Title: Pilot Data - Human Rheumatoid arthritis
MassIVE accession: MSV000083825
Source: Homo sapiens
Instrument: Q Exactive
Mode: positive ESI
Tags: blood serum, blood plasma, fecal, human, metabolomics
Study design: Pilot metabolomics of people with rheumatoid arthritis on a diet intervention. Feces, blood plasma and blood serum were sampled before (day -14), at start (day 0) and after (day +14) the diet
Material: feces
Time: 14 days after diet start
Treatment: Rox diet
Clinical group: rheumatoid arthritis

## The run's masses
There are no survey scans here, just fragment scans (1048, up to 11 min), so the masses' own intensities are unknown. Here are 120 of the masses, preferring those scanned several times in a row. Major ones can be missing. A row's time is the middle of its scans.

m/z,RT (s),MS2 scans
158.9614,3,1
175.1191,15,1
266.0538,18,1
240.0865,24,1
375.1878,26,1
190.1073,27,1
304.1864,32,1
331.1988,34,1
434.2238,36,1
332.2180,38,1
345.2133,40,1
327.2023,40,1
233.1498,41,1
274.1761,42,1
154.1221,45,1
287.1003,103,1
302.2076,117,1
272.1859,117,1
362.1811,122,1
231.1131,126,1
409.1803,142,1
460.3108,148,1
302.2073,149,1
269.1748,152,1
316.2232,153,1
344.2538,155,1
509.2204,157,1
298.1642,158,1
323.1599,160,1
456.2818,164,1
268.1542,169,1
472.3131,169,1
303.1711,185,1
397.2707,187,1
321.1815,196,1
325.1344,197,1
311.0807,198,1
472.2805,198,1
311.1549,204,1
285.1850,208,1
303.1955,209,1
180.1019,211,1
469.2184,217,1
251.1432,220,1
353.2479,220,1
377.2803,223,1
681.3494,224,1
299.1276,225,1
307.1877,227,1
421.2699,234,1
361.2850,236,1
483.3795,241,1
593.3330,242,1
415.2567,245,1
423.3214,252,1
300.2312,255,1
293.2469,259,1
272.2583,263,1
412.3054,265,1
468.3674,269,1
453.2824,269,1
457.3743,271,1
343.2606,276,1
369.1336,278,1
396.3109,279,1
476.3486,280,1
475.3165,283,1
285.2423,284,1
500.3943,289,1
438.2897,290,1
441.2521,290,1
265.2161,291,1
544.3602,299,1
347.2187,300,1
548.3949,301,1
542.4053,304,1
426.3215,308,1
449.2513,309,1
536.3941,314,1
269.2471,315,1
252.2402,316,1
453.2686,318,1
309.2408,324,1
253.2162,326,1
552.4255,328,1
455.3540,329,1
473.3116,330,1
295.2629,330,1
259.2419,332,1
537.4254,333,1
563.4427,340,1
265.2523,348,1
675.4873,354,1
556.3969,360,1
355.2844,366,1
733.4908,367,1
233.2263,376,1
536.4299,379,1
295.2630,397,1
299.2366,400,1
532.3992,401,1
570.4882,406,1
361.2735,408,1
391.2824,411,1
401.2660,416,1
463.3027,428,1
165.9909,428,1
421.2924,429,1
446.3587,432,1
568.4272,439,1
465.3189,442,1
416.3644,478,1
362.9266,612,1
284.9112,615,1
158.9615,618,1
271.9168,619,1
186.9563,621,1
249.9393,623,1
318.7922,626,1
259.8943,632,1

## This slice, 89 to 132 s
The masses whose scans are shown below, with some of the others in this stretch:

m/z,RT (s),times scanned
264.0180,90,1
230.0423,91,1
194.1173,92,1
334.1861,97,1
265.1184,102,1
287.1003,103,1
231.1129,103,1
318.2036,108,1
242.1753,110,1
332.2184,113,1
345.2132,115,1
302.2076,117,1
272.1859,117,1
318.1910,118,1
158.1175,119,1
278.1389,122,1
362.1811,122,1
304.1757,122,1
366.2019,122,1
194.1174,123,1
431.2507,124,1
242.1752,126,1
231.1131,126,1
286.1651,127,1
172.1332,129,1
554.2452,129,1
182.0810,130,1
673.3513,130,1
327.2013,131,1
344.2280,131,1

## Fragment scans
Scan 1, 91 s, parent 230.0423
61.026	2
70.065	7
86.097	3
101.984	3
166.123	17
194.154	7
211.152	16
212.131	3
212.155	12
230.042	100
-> Fragments with one fitting formula: 70.065 C4H8N+.

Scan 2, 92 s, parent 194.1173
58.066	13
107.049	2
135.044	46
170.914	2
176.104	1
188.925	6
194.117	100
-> [M]+ of C11H16NO2; best candidate, uncertain: (4-carboxyphenyl)methyl-trimethylazanium, C[N+](C)(C)Cc1ccc(C(=O)O)cc1. Estimated probability 0.57.
Ranked candidates for C11H16NO2 [M]+: 57% (4-carboxyphenyl)methyl-trimethylazanium, C[N+](C)(C)Cc1ccc(C(=O)O)cc1; 6% (3-carboxyphenyl)methyl-trimethylazanium, C[N+](C)(C)Cc1cccc(C(=O)O)c1; 37% not listed
Fragment ions: 194.117 = C11H16NO2+ precursor; 135.044 = C8H7O2+ (C3H9N lost); 107.049 = C7H7O+ (C4H9NO lost); 58.066 = C3H8N+ (C8H8O2 lost)

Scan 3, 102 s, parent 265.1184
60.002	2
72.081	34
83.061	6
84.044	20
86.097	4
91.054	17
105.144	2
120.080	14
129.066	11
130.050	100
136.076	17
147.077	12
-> Level 2: Phenylacetylglutamine | C13H16N2O4 | [M+H]+ | N=C(O)CCC(N=C(O)Cc1ccccc1)C(=O)O.
Fragment ions: 147.077 = C5H11N2O3+ (C8H6O lost); 136.076 = C8H10NO+ from *N=C(O)Cc1ccccc1; 130.050 = C5H8NO3+ from *C(CCC(=N)O)C(=O)O; 129.066 = C5H9N2O2+ (C8H8O2 lost); 91.054 = C7H7+ benzyl/tropylium; 84.044 = C4H6NO+ (C9H11NO3 lost); 83.061 = C4H7N2+ (C9H10O4 lost)

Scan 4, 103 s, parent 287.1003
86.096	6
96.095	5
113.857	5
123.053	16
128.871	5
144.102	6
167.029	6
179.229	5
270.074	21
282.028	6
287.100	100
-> Appears at about the same time as scan 3, and together they fit one molecule, C13H16N2O4, as [M+H]+ there and [M+Na]+ here. So this ion is probably C13H16N2NaO4+.
Fragment ions: 287.100 = C13H16N2NaO4+ precursor; 270.074 = C13H13NNaO4+ (NH3 lost); 144.102 = C7H14NO2+ (C6H2NNaO2 lost); 123.053 = C4H8N2NaO+ (C9H8O3 lost); 86.096 = C5H12N+

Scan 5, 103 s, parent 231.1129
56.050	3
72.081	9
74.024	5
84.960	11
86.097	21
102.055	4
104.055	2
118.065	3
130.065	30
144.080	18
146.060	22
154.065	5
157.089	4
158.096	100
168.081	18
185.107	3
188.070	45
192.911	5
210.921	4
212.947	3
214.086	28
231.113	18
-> Putatively Tetrahydroharman-3-carboxylic acid (C13H14N2O2, [M+H]+): c12ccccc1c1c([nH]2)C(C)NC(C(=O)O)C1.
Fragment ions: 231.113 = C13H15N2O2+ precursor; 214.086 = C13H12NO2+ (NH3 lost); 188.070 = C11H10NO2+ (C2H5N lost); 185.107 = C12H13N2+ (CH2O2 lost); 168.081 = C12H10N+ (CH5NO2 lost); 158.096 = C11H12N+ (C2H3NO2 lost); 154.065 = C11H8N+ (C2H7NO2 lost); 146.060 = C9H8NO+ (C4H7NO lost); 144.080 = C10H10N+ (C3H5NO2 lost); 130.065 = C9H8N+ indolylmethyl (quinolinium); 118.065 = C8H8N+ (C5H7NO2 lost); 102.055 = C4H8NO2+ (C9H7N lost); 74.024 = C2H4NO2+ (C11H11N lost); 56.050 = C3H6N+ (C10H9NO2 lost)

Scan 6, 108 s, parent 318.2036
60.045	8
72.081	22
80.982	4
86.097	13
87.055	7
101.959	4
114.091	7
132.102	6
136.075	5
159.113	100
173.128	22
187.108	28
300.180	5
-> C14H28N3O5+; most likely C14H27N3O5 as [M+H]+. No structure assigned. Estimated probability 0.98.
Ranked candidates for C14H27N3O5 [M+H]+: 15% Ser-Val-Leu, CC(C)CC(NC(=O)C(NC(=O)C(N)CO)C(C)C)C(=O)O; 12% Ser-Val-Ile, CCC(C)C(NC(=O)C(NC(=O)C(N)CO)C(C)C)C(=O)O; 73% not listed
Fragment ions: 187.108 = C8H15N2O3+ (C6H13NO2 lost); 173.128 = C8H17N2O2+ (C6H11NO3 lost); 159.113 = C7H15N2O2+ (C7H13NO3 lost); 136.075 = C8H10NO+; 132.102 = C6H14NO2+ (C8H14N2O3 lost); 114.091 = C6H12NO+; 87.055 = C3H7N2O+; 86.097 = C5H12N+; 72.081 = C4H10N+; 60.045 = C2H6NO+

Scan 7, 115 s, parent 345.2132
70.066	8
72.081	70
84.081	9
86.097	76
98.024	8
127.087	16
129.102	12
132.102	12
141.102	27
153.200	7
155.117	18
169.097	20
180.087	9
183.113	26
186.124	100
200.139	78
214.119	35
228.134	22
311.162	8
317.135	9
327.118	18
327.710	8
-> C15H29N4O5+; most likely C15H28N4O5 as [M+H]+. No structure assigned. Estimated probability 0.96.
Fragment ions: 228.134 = C10H18N3O3+ (C5H11NO2 lost); 214.119 = C9H16N3O3+ (C6H13NO2 lost); 200.139 = C9H18N3O2+ (C6H11NO3 lost); 186.124 = C8H16N3O2+ (C7H13NO3 lost); 183.113 = C9H15N2O2+ (C6H14N2O3 lost); 180.087 = C6H14NO5+ (C9H15N3 lost); 169.097 = C8H13N2O2+ (C7H16N2O3 lost); 155.117 = C8H15N2O+ (C7H14N2O4 lost); 141.102 = C7H13N2O+; 132.102 = C6H14NO2+; 129.102 = C6H13N2O+; 127.087 = C6H11N2O+; 98.024 = C4H4NO2+; 86.097 = C5H12N+; 84.081 = C5H10N+; 72.081 = C4H10N+; 70.066 = C4H8N+

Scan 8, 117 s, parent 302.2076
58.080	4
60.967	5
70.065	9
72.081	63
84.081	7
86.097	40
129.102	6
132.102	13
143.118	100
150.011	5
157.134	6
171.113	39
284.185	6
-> C14H28N3O4+; most likely C14H27N3O4 as [M+H]+. No structure assigned. Estimated probability 0.99.
Ranked candidates for C14H27N3O4 [M+H]+: 18% Ala-Val-Ile, CCC(C)C(NC(=O)C(NC(=O)C(C)N)C(C)C)C(=O)O; 12% Ala-Val-Leu, CC(C)CC(NC(=O)C(NC(=O)C(C)N)C(C)C)C(=O)O; 70% not listed
Fragment ions: 171.113 = C8H15N2O2+ (C6H13NO2 lost); 157.134 = C8H17N2O+ (C6H11NO3 lost); 143.118 = C7H15N2O+ (C7H13NO3 lost); 132.102 = C6H14NO2+ (C8H14N2O2 lost); 129.102 = C6H13N2O+ (C8H15NO3 lost); 86.097 = C5H12N+; 84.081 = C5H10N+; 72.081 = C4H10N+; 70.065 = C4H8N+

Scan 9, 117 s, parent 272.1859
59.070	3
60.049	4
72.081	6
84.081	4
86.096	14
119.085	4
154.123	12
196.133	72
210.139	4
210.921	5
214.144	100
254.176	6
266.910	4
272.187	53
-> C14H26NO4+; most likely C14H25NO4 as [M+H]+. No structure assigned. Estimated probability 0.81.
Fragment ions: 272.187 = C14H26NO4+ precursor; 254.176 = C14H24NO3+ (H2O lost); 214.144 = C11H20NO3+ (C3H6O lost); 196.133 = C11H18NO2+ (C3H8O2 lost); 154.123 = C9H16NO+ (C5H10O3 lost); 119.085 = C9H11+; 86.096 = C5H12N+ (C9H14O4 lost); 84.081 = C5H10N+ (C9H16O4 lost); 72.081 = C4H10N+

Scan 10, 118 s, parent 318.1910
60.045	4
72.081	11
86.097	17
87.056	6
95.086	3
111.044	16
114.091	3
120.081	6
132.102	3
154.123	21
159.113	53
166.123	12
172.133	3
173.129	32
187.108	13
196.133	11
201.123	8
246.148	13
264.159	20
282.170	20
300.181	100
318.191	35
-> C15H28NO6+; most likely C15H27NO6 as [M+H]+. No structure assigned. This scan alone may not settle the call. Estimated probability 0.86.
Fragment ions: 318.191 = C15H28NO6+ precursor; 300.181 = C15H26NO5+ (H2O lost); 282.170 = C15H24NO4+ (2 H2O lost); 264.159 = C15H22NO3+ (3 H2O lost); 246.148 = C15H20NO2+; 196.133 = C11H18NO2+ (C4H10O4 lost); 166.123 = C10H16NO+ (C5H12O5 lost); 154.123 = C9H16NO+ (C6H12O5 lost); 120.081 = C8H10N+; 111.044 = C6H7O2+; 86.097 = C5H12N+; 72.081 = C4H10N+; 60.045 = C2H6NO+

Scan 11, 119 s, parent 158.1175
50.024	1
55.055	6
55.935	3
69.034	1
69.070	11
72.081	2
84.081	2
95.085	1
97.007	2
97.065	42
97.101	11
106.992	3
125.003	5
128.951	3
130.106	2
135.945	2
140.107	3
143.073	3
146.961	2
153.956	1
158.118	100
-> Composition C8H16NO2+; not identified further. Estimated probability 1.00.
Fragment ions: 158.118 = C8H16NO2+ precursor; 140.107 = C8H14NO+ (H2O lost); 97.101 = C7H13+ (CH3NO2 lost); 97.065 = C6H9O+ (C2H7NO lost); 84.081 = C5H10N+ (C3H6O2 lost); 72.081 = C4H10N+ (C4H6O2 lost); 69.070 = C5H9+ (C3H7NO2 lost); 55.055 = C4H7+ (C4H9NO2 lost)

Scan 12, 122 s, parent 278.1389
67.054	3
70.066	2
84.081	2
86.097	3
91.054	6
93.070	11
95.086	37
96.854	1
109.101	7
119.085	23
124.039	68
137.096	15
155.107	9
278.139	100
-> Composition C15H20NO4+; not identified further. Estimated probability 0.95.
Fragment ions: 278.139 = C15H20NO4+ precursor; 155.107 = C9H15O2+ (C6H5NO2 lost); 137.096 = C9H13O+ (C6H7NO3 lost); 124.039 = C6H6NO2+ (C9H14O2 lost); 119.085 = C9H11+ (C6H9NO4 lost); 109.101 = C8H13+ (C7H7NO4 lost); 95.086 = C7H11+ (C8H9NO4 lost); 93.070 = C7H9+ (C8H11NO4 lost); 91.054 = C7H7+ (C8H13NO4 lost); 67.054 = C5H7+

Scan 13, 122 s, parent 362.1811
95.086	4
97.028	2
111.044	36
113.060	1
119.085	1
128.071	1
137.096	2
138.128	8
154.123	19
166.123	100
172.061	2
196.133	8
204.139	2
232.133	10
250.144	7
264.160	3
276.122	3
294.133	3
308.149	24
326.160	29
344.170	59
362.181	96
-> Tentative composition C16H28NO8+. Estimated probability 0.77.
Fragment ions: 362.181 = C16H28NO8+ precursor; 344.170 = C16H26NO7+ (H2O lost); 326.160 = C16H24NO6+ (2 H2O lost); 308.149 = C16H22NO5+ (3 H2O lost); 250.144 = C14H20NO3+; 232.133 = C14H18NO2+; 196.133 = C11H18NO2+ (C5H10O6 lost); 166.123 = C10H16NO+ (C6H12O7 lost); 154.123 = C9H16NO+; 138.128 = C9H16N+; 111.044 = C6H7O2+

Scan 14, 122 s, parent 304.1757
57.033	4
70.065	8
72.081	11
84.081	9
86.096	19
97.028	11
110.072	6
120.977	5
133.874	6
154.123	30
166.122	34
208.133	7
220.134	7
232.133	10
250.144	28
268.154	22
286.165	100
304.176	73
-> C14H26NO6+; most likely C14H25NO6 as [M+H]+. No structure assigned. Estimated probability 0.95.
Ranked candidates for C14H25NO6 [M+H]+: 14% O=C(O)CC1(CNCC2(O)OCC(O)C2O)CCCCC1 (in silico); 3% CC(C)CC1CC(=O)N(CC2(O)OCC(O)C(O)C2O)C1; 83% not listed
Fragment ions: 304.176 = C14H26NO6+ precursor; 286.165 = C14H24NO5+ (H2O lost); 268.154 = C14H22NO4+ (2 H2O lost); 250.144 = C14H20NO3+ (3 H2O lost); 232.133 = C14H18NO2+; 220.134 = C13H18NO2+; 208.133 = C12H18NO2+; 166.122 = C10H16NO+ (C4H10O5 lost); 154.123 = C9H16NO+ (C5H10O5 lost); 97.028 = C5H5O2+; 86.096 = C5H12N+; 84.081 = C5H10N+; 72.081 = C4H10N+; 70.065 = C4H8N+; 57.033 = C3H5O+

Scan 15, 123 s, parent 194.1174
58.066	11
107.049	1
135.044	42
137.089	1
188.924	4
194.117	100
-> [M]+ of C11H16NO2; best candidate, uncertain: (4-carboxyphenyl)methyl-trimethylazanium, C[N+](C)(C)Cc1ccc(C(=O)O)cc1. Estimated probability 0.58.
Ranked candidates for C11H16NO2 [M]+: 58% (4-carboxyphenyl)methyl-trimethylazanium, C[N+](C)(C)Cc1ccc(C(=O)O)cc1; 6% (3-carboxyphenyl)methyl-trimethylazanium, C[N+](C)(C)Cc1cccc(C(=O)O)c1; 36% not listed
Fragment ions: 194.117 = C11H16NO2+ precursor; 135.044 = C8H7O2+ (C3H9N lost); 58.066 = C3H8N+ (C8H8O2 lost)

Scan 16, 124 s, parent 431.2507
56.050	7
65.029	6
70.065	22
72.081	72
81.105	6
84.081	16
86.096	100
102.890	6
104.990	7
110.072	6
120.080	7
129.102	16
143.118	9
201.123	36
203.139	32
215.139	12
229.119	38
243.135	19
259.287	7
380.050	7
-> C19H35N4O7+; most likely C19H34N4O7 as [M+H]+. No structure assigned. Estimated probability 0.97.
Fragment ions: 243.135 = C11H19N2O4+ (C8H16N2O3 lost); 229.119 = C10H17N2O4+; 215.139 = C10H19N2O3+; 203.139 = C9H19N2O3+; 201.123 = C9H17N2O3+; 143.118 = C7H15N2O+; 129.102 = C6H13N2O+; 120.080 = C8H10N+; 110.072 = C5H8N3+; 86.096 = C5H12N+; 84.081 = C5H10N+; 72.081 = C4H10N+; 70.065 = C4H8N+; 56.050 = C3H6N+

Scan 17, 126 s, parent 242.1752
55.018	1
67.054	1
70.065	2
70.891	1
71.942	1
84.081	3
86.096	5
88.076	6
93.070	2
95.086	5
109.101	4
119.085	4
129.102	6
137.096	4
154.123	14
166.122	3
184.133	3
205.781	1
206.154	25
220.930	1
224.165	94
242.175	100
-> C13H24NO3+; most likely C13H23NO3 as [M+H]+. No structure assigned. Estimated probability 0.84.
Fragment ions: 242.175 = C13H24NO3+ precursor; 224.165 = C13H22NO2+ (H2O lost); 206.154 = C13H20NO+ (2 H2O lost); 154.123 = C9H16NO+ (C4H8O2 lost); 119.085 = C9H11+; 95.086 = C7H11+ (C6H13NO3 lost); 88.076 = C4H10NO+ (C9H14O2 lost); 86.096 = C5H12N+ (C8H12O3 lost)

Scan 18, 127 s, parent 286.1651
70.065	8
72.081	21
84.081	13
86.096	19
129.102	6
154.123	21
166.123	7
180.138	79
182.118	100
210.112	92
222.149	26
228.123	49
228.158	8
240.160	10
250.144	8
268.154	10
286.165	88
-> Composition C14H24NO5+; not identified further. Estimated probability 0.97.
Fragment ions: 286.165 = C14H24NO5+ precursor; 268.154 = C14H22NO4+ (H2O lost); 250.144 = C14H20NO3+ (2 H2O lost); 240.160 = C13H22NO3+ (CH2O2 lost); 228.123 = C11H18NO4+ (C3H6O lost); 222.149 = C13H20NO2+ (CH2O2 + H2O lost); 210.112 = C11H16NO3+ (C3H8O2 lost); 182.118 = C10H16NO2+ (C4H8O3 lost); 180.138 = C11H18NO+ (C3H6O4 lost); 166.123 = C10H16NO+ (C4H8O4 lost); 154.123 = C9H16NO+ (C5H8O4 lost); 86.096 = C5H12N+; 84.081 = C5H10N+; 72.081 = C4H10N+; 70.065 = C4H8N+

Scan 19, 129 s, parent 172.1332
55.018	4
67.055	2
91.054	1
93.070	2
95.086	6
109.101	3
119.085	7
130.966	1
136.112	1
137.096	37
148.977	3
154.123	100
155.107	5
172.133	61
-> [M+H]+ of gabapentin (C9H17NO2); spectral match. NCC1(CC(=O)O)CCCCC1.
Fragment ions: 172.133 = C9H18NO2+ precursor; 155.107 = C9H15O2+ (NH3 lost); 154.123 = C9H16NO+ (H2O lost); 137.096 = C9H13O+ (H2O + NH3 lost); 136.112 = C9H14N+ (2 H2O lost); 119.085 = C9H11+ (2 H2O + NH3 lost); 109.101 = C8H13+ (CH5NO2 lost); 95.086 = C7H11+ (C2H7NO2 lost); 93.070 = C7H9+; 91.054 = C7H7+; 67.055 = C5H7+ (C4H11NO2 lost); 55.018 = C3H3O+ (C6H15NO lost)

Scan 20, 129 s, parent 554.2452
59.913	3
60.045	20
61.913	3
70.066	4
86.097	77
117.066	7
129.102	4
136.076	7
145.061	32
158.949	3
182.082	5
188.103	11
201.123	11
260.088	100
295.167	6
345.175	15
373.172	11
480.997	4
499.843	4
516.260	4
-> C24H36N5O10+; most likely C24H35N5O10 as [M+H]+. No structure assigned. Estimated probability 0.99. Class: Polypeptides.
Fragment ions: 373.172 = C15H25N4O7+ (C9H11NO3 lost); 345.175 = C13H29O10+; 260.088 = C9H14N3O6+; 201.123 = C9H17N2O3+; 188.103 = C7H14N3O3+; 182.082 = C9H12NO3+; 145.061 = C5H9N2O3+; 136.076 = C8H10NO+; 129.102 = C6H13N2O+; 117.066 = C4H9N2O2+; 86.097 = C5H12N+; 60.045 = C2H6NO+

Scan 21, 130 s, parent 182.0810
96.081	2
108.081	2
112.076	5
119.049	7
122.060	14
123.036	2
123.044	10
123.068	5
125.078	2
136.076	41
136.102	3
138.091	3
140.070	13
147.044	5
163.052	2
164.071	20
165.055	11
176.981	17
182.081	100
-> C9H12NO3+; most likely C9H11NO3 as [M+H]+. No structure assigned. Estimated probability 0.91.
Fragment ions: 182.081 = C9H12NO3+ precursor; 165.055 = C9H9O3+ (NH3 lost); 164.071 = C9H10NO2+ (H2O lost); 147.044 = C9H7O2+ (H2O + NH3 lost); 140.070 = C7H10NO2+ (C2H2O lost); 138.091 = C8H12NO+ (CO2 lost); 136.076 = C8H10NO+ (CH2O2 lost); 123.068 = C7H9NO+•; 123.044 = C7H7O2+ (C2H5NO lost); 122.060 = C7H8NO+ (C2H4O2 lost); 119.049 = C8H7O+ (CH5NO2 lost); 112.076 = C6H10NO+ (C3H2O2 lost); 108.081 = C7H10N+ (C2H2O3 lost); 96.081 = C6H10N+ (C3H2O3 lost)

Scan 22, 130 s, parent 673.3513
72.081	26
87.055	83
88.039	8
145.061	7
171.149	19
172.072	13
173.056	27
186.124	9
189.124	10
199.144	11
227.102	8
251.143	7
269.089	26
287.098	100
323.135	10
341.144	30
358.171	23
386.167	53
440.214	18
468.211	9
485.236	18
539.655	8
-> C28H49N8O11+; most likely C28H48N8O11 as [M+H]+. No structure assigned. Estimated probability 0.91.
Fragment ions: 485.236 = C20H33N6O8+ (C8H16N2O3 lost); 287.098 = C10H15N4O6+; 251.143 = C18H19O+; 227.102 = C10H15N2O4+; 199.144 = C10H19N2O2+; 189.124 = C8H17N2O3+; 186.124 = C8H16N3O2+; 173.056 = C6H9N2O4+; 172.072 = C6H10N3O3+; 171.149 = C9H19N2O+; 145.061 = C5H9N2O3+; 88.039 = C3H6NO2+; 87.055 = C3H7N2O+; 72.081 = C4H10N+

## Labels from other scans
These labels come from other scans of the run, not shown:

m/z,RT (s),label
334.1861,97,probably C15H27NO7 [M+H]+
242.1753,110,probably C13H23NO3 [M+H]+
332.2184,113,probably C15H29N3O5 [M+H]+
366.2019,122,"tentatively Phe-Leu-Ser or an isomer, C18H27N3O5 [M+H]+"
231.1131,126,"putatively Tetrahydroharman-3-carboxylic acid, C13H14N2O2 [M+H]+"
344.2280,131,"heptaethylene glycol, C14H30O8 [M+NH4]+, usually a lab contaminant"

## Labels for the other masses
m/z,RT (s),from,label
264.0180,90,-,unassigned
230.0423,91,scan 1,unassigned
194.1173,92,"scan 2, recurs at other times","tentatively (4-carboxyphenyl)methyl-trimethylazanium, C11H16NO2 [M]+, usually a lab contaminant (perhaps background, or a peak's tail)"
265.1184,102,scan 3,"putatively Phenylacetylglutamine, C13H16N2O4 [M+H]+"
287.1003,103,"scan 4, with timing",probably [M+Na]+ of the molecule that gives 265.1184 (putatively Phenylacetylglutamine)
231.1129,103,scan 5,"putatively Tetrahydroharman-3-carboxylic acid, C13H14N2O2 [M+H]+"
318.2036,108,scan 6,probably C14H27N3O5 [M+H]+
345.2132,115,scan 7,probably C15H28N4O5 [M+H]+
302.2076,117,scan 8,probably C14H27N3O4 [M+H]+
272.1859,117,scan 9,probably C14H25NO4 [M+H]+
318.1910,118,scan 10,probably C15H27NO6 [M+H]+
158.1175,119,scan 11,C8H16NO2+
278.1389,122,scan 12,C15H20NO4+
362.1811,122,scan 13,tentatively C16H28NO8+
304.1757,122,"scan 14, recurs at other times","probably C14H25NO6 [M+H]+ (perhaps background, or a peak's tail)"
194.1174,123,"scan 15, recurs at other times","tentatively (4-carboxyphenyl)methyl-trimethylazanium, C11H16NO2 [M]+, usually a lab contaminant (perhaps background, or a peak's tail)"
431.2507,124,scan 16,probably C19H34N4O7 [M+H]+
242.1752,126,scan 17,probably C13H23NO3 [M+H]+
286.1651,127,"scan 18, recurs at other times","C14H24NO5+ (perhaps background, or a peak's tail)"
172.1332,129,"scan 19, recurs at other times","putatively gabapentin, C9H17NO2 [M+H]+ (perhaps background, or a peak's tail)"
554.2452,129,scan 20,probably C24H35N5O10 [M+H]+
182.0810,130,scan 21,probably C9H11NO3 [M+H]+
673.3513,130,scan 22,probably C28H48N8O11 [M+H]+
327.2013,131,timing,"probably [M+H]+ of the molecule that gives 344.2280 (heptaethylene glycol), usually a lab contaminant"

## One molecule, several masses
- At 102 s, 2 masses probably come from one molecule, putatively Phenylacetylglutamine (C13H16N2O4): 265.1184 [M+H]+ and 287.1003 [M+Na]+.
- At 131 s, 2 masses probably come from one molecule, heptaethylene glycol (C14H30O8), usually a lab contaminant: 344.2280 [M+NH4]+ and 327.2013 [M+H]+.